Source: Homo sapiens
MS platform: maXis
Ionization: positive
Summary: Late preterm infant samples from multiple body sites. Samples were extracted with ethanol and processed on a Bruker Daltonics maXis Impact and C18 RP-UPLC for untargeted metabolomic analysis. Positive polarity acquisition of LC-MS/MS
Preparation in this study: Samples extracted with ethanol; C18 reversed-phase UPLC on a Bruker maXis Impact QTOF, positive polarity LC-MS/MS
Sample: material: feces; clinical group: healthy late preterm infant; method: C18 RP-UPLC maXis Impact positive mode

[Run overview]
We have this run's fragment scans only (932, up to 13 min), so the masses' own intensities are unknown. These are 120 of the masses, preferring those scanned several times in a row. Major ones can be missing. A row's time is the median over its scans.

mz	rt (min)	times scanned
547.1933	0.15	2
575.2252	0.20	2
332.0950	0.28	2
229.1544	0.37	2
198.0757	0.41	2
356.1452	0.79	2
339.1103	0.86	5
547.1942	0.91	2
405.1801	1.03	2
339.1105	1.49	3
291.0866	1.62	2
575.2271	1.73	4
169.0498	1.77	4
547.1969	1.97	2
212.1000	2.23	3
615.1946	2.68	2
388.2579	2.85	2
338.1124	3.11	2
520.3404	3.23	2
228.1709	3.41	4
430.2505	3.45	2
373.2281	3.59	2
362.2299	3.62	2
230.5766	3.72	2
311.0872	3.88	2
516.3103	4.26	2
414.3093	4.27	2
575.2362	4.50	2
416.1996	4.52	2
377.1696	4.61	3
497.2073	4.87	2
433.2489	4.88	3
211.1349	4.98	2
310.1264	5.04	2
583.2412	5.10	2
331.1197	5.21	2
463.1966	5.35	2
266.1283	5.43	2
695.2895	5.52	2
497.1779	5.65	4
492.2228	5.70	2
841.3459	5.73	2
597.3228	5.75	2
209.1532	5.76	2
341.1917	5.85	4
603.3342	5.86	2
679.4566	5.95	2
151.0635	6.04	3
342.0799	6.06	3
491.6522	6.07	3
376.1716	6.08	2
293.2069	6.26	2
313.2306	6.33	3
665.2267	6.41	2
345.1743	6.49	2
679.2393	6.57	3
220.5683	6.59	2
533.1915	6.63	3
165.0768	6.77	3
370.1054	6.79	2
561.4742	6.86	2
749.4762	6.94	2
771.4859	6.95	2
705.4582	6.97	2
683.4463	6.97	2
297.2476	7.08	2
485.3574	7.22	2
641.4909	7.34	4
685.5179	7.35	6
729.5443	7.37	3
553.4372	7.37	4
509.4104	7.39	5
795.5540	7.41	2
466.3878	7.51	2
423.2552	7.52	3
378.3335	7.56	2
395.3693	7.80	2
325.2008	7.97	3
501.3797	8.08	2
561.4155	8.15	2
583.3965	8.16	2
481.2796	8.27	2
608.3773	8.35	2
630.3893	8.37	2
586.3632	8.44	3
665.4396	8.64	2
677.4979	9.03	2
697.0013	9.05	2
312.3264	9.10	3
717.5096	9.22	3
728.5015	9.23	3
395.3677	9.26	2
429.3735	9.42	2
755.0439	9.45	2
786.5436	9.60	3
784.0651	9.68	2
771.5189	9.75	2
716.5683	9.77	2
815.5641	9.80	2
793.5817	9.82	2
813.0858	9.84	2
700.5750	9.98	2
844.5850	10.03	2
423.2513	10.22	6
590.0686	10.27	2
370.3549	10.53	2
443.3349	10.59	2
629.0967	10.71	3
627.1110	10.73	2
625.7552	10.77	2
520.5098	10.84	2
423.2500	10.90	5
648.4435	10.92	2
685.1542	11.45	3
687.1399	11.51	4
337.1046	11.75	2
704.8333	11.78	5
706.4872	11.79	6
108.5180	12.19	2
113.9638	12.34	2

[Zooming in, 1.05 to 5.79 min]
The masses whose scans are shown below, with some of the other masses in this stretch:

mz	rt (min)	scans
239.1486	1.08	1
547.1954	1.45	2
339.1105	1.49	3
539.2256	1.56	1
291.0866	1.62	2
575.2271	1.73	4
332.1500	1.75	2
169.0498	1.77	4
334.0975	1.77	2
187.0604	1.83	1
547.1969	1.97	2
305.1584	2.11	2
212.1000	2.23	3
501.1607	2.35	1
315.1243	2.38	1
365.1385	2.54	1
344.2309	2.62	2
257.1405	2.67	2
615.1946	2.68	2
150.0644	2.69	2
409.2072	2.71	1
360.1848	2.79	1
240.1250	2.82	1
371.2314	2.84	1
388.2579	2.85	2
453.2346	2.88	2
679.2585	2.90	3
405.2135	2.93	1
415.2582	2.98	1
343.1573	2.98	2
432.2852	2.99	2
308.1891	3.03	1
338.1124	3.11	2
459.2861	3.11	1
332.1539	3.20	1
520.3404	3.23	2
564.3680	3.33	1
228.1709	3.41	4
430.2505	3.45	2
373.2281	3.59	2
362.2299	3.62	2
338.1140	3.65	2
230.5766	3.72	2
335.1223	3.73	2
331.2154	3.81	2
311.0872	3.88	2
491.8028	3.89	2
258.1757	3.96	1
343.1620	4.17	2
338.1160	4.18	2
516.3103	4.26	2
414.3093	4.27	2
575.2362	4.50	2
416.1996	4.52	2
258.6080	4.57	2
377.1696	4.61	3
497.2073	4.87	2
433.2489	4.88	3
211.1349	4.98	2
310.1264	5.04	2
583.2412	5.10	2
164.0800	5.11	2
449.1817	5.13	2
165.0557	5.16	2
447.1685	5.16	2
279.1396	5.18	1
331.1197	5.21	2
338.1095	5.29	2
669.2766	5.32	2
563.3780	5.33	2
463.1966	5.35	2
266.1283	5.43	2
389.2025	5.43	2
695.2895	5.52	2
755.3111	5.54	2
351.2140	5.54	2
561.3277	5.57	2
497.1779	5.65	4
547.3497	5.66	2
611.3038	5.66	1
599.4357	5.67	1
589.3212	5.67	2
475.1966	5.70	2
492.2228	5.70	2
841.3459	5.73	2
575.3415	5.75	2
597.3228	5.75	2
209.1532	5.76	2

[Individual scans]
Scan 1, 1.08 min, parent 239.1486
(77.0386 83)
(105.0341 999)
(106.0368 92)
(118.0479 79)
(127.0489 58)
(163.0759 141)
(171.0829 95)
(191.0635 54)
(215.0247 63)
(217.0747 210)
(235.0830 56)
The ion is C10H23O6+. Another ion of the same compound would help confirm this. Estimated probability 0.94.
Fragment ions: 77.0386 = C6H5+ | 105.0341 = C7H5O+

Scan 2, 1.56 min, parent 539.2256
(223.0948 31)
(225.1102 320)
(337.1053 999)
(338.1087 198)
Ion formula probably C28H36NaO9+. Estimated probability 0.78.

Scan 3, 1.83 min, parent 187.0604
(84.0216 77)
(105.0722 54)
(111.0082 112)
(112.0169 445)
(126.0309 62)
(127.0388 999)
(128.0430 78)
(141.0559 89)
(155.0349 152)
Likely formula C8H10O5 ([M+H]+, ion C8H11O5+). Estimated probability 0.99.
Ranked candidates for C8H10O5 [M+H]+: COC1=CC(=O)C(OC)(OC)C1=O (in silico): 0.07 | methyl 3,4-dimethoxyfuran-2-carboxylate, COC(=O)c1occ(OC)c1OC: 0.06 | Kjellmanianone, COC(=O)C1(O)CC(OC)=CC1=O: 0.05 | COC1=CC(=O)C(O)C(OC)C1=O (in silico): 0.03 | none of these: 0.79
Fragment ions: 111.0082 = C5H3O3+ | 127.0388 = C6H7O3+ | 141.0559 = C7H9O3+ | 155.0349 = C7H7O4+

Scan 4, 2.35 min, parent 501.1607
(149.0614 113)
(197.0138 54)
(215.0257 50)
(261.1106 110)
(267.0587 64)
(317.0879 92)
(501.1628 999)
Ion formula probably C20H30NaO13+. A better scan would help confirm this. Estimated probability 0.82.
Fragment ions: 149.0614 = C9H9O2+ | 501.1628 = precursor

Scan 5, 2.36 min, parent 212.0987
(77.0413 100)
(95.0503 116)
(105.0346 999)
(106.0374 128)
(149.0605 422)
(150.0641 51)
[M+H]+ of C11H14O4; best candidate, uncertain: 2-(2-Hydroxyethoxy)ethyl benzoate, O=C(OCCOCCO)c1ccccc1. What was isolated is the M+1 isotope of that ion. Estimated probability 0.52.

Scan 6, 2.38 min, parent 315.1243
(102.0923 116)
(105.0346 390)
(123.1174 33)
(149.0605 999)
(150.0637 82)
[M+H]+ of C18H18O5; probably Diethylene glycol dibenzoate, O=C(OCCOCCOC(=O)c1ccccc1)c1ccccc1 or a near isomer. Estimated probability 0.89.
Ranked candidates for C18H18O5 [M+H]+: Diethylene glycol dibenzoate, O=C(OCCOCCOC(=O)c1ccccc1)c1ccccc1: 0.48 | none of these: 0.52
Fragment ions: 105.0346 = C7H5O+ | 149.0605 = C9H9O2+

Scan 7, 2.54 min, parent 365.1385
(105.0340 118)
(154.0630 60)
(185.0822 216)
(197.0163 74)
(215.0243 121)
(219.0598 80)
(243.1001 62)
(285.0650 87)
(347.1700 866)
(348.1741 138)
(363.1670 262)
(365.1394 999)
The ion is C20H22NaO5+. Another ion of the same compound would help confirm this.

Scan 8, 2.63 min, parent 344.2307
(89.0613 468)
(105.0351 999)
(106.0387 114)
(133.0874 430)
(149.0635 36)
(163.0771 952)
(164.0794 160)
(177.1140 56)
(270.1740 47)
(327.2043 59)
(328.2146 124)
Likely heptaethylene glycol, OCCOCCOCCOCCOCCOCCOCCO (C14H30O8, [M+NH4]+). Estimated probability 0.88. Class: Organooxygen compounds.
Ranked candidates for C14H30O8 [M+NH4]+: heptaethylene glycol, OCCOCCOCCOCCOCCOCCOCCO: 0.88 | none of these: 0.12
Fragment ions: 89.0613 = C4H9O2+ (*CCOCCO) | 105.0351 = C7H5O+ | 133.0874 = C6H13O3+ (*CCOCCOCCO) | 163.0771 = C10H11O2+ | 177.1140 = C8H17O4+ (*CCOCCOCCOCCO) | 327.2043 = C14H31O8+

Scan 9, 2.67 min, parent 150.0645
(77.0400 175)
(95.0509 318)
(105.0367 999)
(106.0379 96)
Ion formula probably C9H9O2+. What was isolated is the M+1 isotope of that ion.

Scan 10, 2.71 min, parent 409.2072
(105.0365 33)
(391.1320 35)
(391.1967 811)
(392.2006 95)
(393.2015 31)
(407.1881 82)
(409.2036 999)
Ranked ion formulas (unconfirmed): C23H26FN4O2+, score 0.48; C23H29N4OS+, score 0.10. Precursor loses H2O to 391.1967.

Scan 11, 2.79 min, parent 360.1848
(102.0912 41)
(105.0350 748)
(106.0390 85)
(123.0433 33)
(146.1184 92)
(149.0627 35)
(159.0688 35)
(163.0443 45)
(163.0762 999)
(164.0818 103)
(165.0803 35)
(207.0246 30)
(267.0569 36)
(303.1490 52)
[M+NH4]+ of C20H22O5; best candidate, uncertain: Di(propylene glycol) dibenzoate, CC(COCC(C)OC(=O)c1ccccc1)OC(=O)c1ccccc1. Estimated probability 0.61. Class: Benzene and substituted derivatives.
Ranked candidates for C20H22O5 [M+NH4]+: Di(propylene glycol) dibenzoate, CC(COCC(C)OC(=O)c1ccccc1)OC(=O)c1ccccc1: 0.61 | 2-(2-benzoyloxypropoxy)propyl benzoate, CC(COC(=O)c1ccccc1)OCC(C)OC(=O)c1ccccc1: 0.14 | 2-(1-benzoyloxypropan-2-yloxy)propyl benzoate, CC(COC(=O)c1ccccc1)OC(C)COC(=O)c1ccccc1: 0.06 | 3-(3-benzoyloxypropoxy)propyl benzoate, O=C(OCCCOCCCOC(=O)c1ccccc1)c1ccccc1: 0.04 | none of these: 0.15
Fragment ions: 105.0350 = C7H5O+ | 163.0762 = C10H11O2+

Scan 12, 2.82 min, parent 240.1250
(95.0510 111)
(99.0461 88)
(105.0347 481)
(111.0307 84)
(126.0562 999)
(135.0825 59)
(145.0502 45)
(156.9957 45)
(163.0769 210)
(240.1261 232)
Likely formula C12H17NO4 ([M+H]+, ion C12H18NO4+). Estimated probability 0.73.
Fragment ions: 95.0510 = C6H7O+ | 105.0347 = C7H5O+ | 126.0562 = C6H8NO2+ | 145.0502 = C6H9O4+ | 163.0769 = C10H11O2+

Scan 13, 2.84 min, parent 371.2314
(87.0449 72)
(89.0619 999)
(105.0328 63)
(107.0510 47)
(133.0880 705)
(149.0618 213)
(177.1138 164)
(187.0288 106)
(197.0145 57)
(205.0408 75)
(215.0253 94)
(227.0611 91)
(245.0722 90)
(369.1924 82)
Ion formula probably C16H35O9+. Another ion of the same compound would help confirm this. Some main peaks are unassigned, so the spectrum may be mixed.

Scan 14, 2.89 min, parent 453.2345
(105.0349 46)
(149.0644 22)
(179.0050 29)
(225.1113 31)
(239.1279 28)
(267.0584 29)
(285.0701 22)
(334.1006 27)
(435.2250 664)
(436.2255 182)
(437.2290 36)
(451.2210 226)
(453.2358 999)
Likely formula C19H34N4O7 ([M+Na]+, ion C19H34N4NaO7+). Another ion of the same compound would help confirm this. Estimated probability 0.85.
Fragment ions: 105.0349 = C7H5O+ | 267.0584 = C9H12N2NaO6+ | 435.2250 = C19H32N4NaO6+ | 453.2358 = precursor

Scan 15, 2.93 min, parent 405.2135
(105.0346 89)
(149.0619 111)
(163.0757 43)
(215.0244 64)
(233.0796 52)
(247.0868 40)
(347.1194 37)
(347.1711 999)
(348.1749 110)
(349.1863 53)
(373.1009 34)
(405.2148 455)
Ion formula probably C17H34NaO9+. Another ion of the same compound would help confirm this.

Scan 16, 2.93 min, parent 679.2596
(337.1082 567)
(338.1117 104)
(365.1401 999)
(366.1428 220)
Ranked ion formulas (unconfirmed): C33H43O15+, score 0.47; C31H44NaO15+, score 0.11.

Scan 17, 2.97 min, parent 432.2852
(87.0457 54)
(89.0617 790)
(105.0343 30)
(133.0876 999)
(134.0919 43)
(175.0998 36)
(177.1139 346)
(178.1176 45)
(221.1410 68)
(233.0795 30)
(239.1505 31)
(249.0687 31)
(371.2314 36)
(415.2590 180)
Likely Nonaethylene glycol, OCCOCCOCCOCCOCCOCCOCCOCCOCCO (C18H38O10, [M+NH4]+). Estimated probability 0.87. Class: Organooxygen compounds.
Ranked candidates for C18H38O10 [M+NH4]+: Nonaethylene glycol, OCCOCCOCCOCCOCCOCCOCCOCCOCCO: 0.87 | none of these: 0.13
Fragment ions: 87.0457 = C4H7O2+ | 133.0876 = C6H13O3+ (*CCOCCOCCO) | 177.1139 = C8H17O4+ (*CCOCCOCCOCCO)

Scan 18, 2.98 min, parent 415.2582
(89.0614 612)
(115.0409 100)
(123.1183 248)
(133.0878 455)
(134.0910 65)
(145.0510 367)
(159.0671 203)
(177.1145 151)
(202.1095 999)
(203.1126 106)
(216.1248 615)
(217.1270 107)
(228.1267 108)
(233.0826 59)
Comes out with scan 17, and together they fit one molecule, C18H38O10, as [M+NH4]+ there and [M+H]+ here. So this ion is probably C18H39O10+.

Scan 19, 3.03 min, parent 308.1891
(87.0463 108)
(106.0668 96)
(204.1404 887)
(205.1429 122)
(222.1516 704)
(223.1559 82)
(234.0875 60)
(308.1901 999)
Ranked ion formulas (unconfirmed): C14H30NO4S+, score 0.48.

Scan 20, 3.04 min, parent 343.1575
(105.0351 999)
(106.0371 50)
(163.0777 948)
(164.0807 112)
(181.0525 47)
The ion is C20H23O5+. A better scan would help confirm this. Some main peaks are unassigned, so the spectrum may be mixed.

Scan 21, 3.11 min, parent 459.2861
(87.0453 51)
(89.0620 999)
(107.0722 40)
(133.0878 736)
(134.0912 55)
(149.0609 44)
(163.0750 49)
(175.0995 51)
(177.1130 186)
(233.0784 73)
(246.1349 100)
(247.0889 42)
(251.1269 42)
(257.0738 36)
Ion formula probably C20H43O11+. A better scan would help confirm this. Some main peaks are unassigned, so the spectrum may be mixed.

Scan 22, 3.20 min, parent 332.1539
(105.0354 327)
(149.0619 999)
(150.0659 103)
The ion is C18H22NO5+. Some main peaks are unassigned, so the spectrum may be mixed.

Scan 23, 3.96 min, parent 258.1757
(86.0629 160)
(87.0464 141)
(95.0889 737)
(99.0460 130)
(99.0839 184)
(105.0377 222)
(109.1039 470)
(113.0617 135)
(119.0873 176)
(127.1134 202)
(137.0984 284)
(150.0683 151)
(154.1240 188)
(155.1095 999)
Not annotated.

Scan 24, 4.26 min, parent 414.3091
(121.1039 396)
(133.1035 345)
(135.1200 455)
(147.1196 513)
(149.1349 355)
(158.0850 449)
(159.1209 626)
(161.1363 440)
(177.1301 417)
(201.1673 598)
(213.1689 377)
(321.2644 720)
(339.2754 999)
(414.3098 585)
Precursor loses C2H5NO2 to 339.2754.

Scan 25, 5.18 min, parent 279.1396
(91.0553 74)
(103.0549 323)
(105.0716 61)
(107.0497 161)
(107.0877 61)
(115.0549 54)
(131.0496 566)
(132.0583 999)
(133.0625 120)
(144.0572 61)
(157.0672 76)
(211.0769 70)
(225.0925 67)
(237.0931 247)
The ion is C19H19O2+. Estimated probability 0.99.
Ranked candidates: Oc1ccc2cc1Oc1ccc(cc1)CCC=CC=CC2 as [M+H]+: 0.21 | Oc1ccc2cc1Oc1ccc(cc1)CCC=CC(O)CC2 as [M+H-H2O]+: 0.03 | none of these: 0.76
Fragment ions: 91.0553 = C7H7+ | 103.0549 = C8H7+ | 105.0716 = C8H9+ | 107.0497 = C7H7O+ | 115.0549 = C9H7+ | 131.0496 = C9H7O+ | 211.0769 = C14H11O2+ | 225.0925 = C15H13O2+ | 237.0931 = C16H13O2+

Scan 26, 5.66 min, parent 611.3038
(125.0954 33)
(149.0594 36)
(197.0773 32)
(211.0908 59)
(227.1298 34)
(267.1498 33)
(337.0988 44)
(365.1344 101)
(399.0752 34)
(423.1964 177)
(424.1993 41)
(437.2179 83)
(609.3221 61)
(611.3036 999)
Ion formula probably C29H48NaO12+.
Fragment ions: 149.0594 = C9H9O2+ | 197.0773 = C8H14NaO4+ | 227.1298 = C12H19O4+ | 611.3036 = precursor

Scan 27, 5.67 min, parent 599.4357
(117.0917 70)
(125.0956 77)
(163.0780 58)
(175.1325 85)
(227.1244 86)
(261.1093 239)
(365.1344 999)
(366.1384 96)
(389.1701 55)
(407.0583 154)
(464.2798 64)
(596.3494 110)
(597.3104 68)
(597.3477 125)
Ion formula probably C30H63O11+. Some main peaks are unassigned, so the spectrum may be mixed.

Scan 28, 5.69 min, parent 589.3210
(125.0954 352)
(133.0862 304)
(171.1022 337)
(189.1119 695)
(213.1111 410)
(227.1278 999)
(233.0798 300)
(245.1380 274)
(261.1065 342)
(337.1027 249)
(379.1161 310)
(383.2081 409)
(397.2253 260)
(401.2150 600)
Ion formula probably C29H49O12+.
Fragment ions: 125.0954 = C8H13O+ | 133.0862 = C6H13O3+ | 171.1022 = C9H15O3+ | 189.1119 = C9H17O4+ | 213.1111 = C11H17O4+ | 227.1278 = C12H19O4+ | 233.0798 = C13H13O4+ | 245.1380 = C12H21O5+ | 383.2081 = C20H31O7+ | 397.2253 = C21H33O7+ | 401.2150 = C20H33O8+

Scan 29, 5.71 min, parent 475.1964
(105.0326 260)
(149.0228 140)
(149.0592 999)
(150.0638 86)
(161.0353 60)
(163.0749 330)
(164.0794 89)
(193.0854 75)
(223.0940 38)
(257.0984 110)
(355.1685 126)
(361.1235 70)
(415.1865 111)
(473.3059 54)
Likely formula C25H30O9 ([M+H]+, ion C25H31O9+). Estimated probability 0.86. Class: Benzene and substituted derivatives. Another ion of the same compound would help confirm this.
Fragment ions: 105.0326 = C7H5O+ | 149.0228 = C8H5O3+ | 149.0592 = C9H9O2+ | 163.0749 = C10H11O2+ | 193.0854 = C11H13O3+ | 257.0984 = C19H13O+

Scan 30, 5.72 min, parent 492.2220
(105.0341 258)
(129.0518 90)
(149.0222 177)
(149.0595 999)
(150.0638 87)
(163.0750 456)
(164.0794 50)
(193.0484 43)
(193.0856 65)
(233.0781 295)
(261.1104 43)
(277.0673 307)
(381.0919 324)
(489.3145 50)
Appears at about the same time as scan 29, and the two masses fit one molecule, C25H30O9, as [M+H]+ there and [M+NH4]+ here. The ion is then C25H34NO9+.
Fragment ions: 105.0341 = C7H5O+ | 149.0222 = C8H5O3+ | 149.0595 = C9H9O2+ | 163.0750 = C10H11O2+ | 193.0484 = C10H9O4+ | 193.0856 = C11H13O3+ | 233.0781 = C13H13O4+ | 261.1104 = C15H17O4+

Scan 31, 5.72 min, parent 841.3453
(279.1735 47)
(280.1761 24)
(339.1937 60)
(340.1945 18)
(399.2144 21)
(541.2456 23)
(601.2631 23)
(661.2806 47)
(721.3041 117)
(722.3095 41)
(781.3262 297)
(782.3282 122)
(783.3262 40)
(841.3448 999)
Precursor loses C2H4O2 to 781.3262, C6H12O6 to 661.2806.

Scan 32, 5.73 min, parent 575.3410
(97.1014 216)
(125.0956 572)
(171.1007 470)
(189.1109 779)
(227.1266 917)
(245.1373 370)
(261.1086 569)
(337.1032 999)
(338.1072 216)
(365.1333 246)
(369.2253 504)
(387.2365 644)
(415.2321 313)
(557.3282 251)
Ion formula probably C29H51O11+. Estimated probability 0.72.
Fragment ions: 97.1014 = C7H13+ | 125.0956 = C8H13O+ | 171.1007 = C9H15O3+ | 189.1109 = C9H17O4+ | 227.1266 = C12H19O4+ | 245.1373 = C12H21O5+ | 369.2253 = C20H33O6+ | 387.2365 = C20H35O7+ | 415.2321 = C21H35O8+ | 557.3282 = C29H49O10+

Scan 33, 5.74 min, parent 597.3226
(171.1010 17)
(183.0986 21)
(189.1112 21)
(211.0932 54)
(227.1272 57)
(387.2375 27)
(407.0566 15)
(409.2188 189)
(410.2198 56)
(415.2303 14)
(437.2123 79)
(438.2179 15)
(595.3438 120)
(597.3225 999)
Ion formula probably C29H50NaO11+.
Fragment ions: 183.0986 = C8H16NaO3+ | 189.1112 = C9H17O4+ | 211.0932 = C9H16NaO4+ | 437.2123 = C21H34NaO8+ | 597.3225 = precursor

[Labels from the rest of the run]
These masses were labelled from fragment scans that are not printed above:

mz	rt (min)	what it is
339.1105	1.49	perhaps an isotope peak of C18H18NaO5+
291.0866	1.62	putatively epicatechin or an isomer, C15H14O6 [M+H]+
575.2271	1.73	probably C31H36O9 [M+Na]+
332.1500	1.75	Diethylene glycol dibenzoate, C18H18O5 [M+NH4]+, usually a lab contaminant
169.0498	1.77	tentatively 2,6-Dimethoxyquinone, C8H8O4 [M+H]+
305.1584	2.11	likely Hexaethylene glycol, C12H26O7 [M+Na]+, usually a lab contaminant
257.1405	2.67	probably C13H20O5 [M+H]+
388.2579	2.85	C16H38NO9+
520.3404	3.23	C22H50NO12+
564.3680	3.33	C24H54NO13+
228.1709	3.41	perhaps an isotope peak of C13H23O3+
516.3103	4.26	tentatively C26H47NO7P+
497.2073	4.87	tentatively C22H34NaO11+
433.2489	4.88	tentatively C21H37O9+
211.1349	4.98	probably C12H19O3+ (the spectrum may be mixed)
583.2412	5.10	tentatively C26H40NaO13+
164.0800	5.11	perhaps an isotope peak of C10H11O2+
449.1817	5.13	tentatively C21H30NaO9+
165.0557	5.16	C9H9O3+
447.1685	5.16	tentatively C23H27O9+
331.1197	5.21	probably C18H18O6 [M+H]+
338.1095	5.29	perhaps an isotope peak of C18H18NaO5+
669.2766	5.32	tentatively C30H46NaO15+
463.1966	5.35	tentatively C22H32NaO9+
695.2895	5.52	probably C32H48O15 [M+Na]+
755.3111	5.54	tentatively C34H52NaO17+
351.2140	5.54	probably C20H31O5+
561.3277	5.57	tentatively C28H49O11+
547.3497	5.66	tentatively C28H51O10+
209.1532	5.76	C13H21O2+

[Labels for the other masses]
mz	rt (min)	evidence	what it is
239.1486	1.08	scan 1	probably C10H23O6+
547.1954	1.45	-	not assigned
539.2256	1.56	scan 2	tentatively C28H36NaO9+
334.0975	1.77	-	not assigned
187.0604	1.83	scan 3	probably C8H10O5 [M+H]+
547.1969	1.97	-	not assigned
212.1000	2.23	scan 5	perhaps an isotope peak of C11H15O4+
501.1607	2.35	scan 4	tentatively C20H30NaO13+
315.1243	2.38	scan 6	likely Diethylene glycol dibenzoate or an isomer, C18H18O5 [M+H]+, usually a lab contaminant
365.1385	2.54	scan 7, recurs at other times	probably C20H22NaO5+ (perhaps background, or a peak's tail)
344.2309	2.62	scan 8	likely heptaethylene glycol, C14H30O8 [M+NH4]+, usually a lab contaminant
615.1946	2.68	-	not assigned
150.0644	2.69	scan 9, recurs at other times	perhaps an isotope peak of C9H9O2+ (perhaps background, or a peak's tail)
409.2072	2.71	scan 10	not assigned
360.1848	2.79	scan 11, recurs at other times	tentatively Di(propylene glycol) dibenzoate, C20H22O5 [M+NH4]+, usually a lab contaminant (perhaps background, or a peak's tail)
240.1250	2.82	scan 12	probably C12H17NO4 [M+H]+
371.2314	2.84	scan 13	tentatively C16H35O9+ (the spectrum may be mixed), in a PEG-type series, so probably a contaminant
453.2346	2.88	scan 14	probably C19H34N4O7 [M+Na]+
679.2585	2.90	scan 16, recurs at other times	not assigned (perhaps background, or a peak's tail)
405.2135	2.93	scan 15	tentatively C17H34NaO9+
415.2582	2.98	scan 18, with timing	probably [M+H]+ of the molecule that gives 432.2852 (likely Nonaethylene glycol), usually a lab contaminant
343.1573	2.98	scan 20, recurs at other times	probably C20H23O5+ (the spectrum may be mixed) (perhaps background, or a peak's tail)
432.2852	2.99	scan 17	likely Nonaethylene glycol, C18H38O10 [M+NH4]+, usually a lab contaminant
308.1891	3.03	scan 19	not assigned
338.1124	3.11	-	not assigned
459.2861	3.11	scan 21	tentatively C20H43O11+ (the spectrum may be mixed), in a PEG-type series, so probably a contaminant
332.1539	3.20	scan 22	probably C18H22NO5+ (the spectrum may be mixed)
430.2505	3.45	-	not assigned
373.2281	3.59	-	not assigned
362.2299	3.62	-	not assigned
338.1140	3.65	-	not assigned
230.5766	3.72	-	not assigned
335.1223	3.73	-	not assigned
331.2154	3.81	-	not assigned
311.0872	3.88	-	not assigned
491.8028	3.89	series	likely an ethoxylated polymer, one of a series 44.026 Da apart in neutral mass
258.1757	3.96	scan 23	not assigned
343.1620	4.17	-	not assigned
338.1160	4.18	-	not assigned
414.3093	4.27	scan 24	not assigned
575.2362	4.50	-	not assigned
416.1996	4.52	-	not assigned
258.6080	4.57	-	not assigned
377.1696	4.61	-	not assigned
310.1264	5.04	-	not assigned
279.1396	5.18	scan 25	C19H19O2+
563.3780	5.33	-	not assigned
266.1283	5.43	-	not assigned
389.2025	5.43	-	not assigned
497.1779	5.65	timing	probably [M+Na]+ of the molecule that gives 475.1966 (C25H30O9)
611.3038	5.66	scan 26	tentatively C29H48NaO12+
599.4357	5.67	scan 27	tentatively C30H63O11+ (the spectrum may be mixed)
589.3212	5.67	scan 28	tentatively C29H49O12+
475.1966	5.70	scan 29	probably C25H30O9 [M+H]+
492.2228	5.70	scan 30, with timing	probably [M+NH4]+ of the molecule that gives 475.1966 (C25H30O9)
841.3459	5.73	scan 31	not assigned
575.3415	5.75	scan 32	tentatively C29H51O11+
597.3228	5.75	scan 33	tentatively C29H50NaO11+

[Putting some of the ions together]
- At 2.99 min, 2 masses probably come from one molecule, likely Nonaethylene glycol (C18H38O10), usually a lab contaminant: 432.2852 [M+NH4]+ and 415.2582 [M+H]+.
- At 5.70 min, 3 masses probably come from one molecule, C25H30O9: 475.1966 [M+H]+, 497.1779 [M+Na]+ and 492.2228 [M+NH4]+.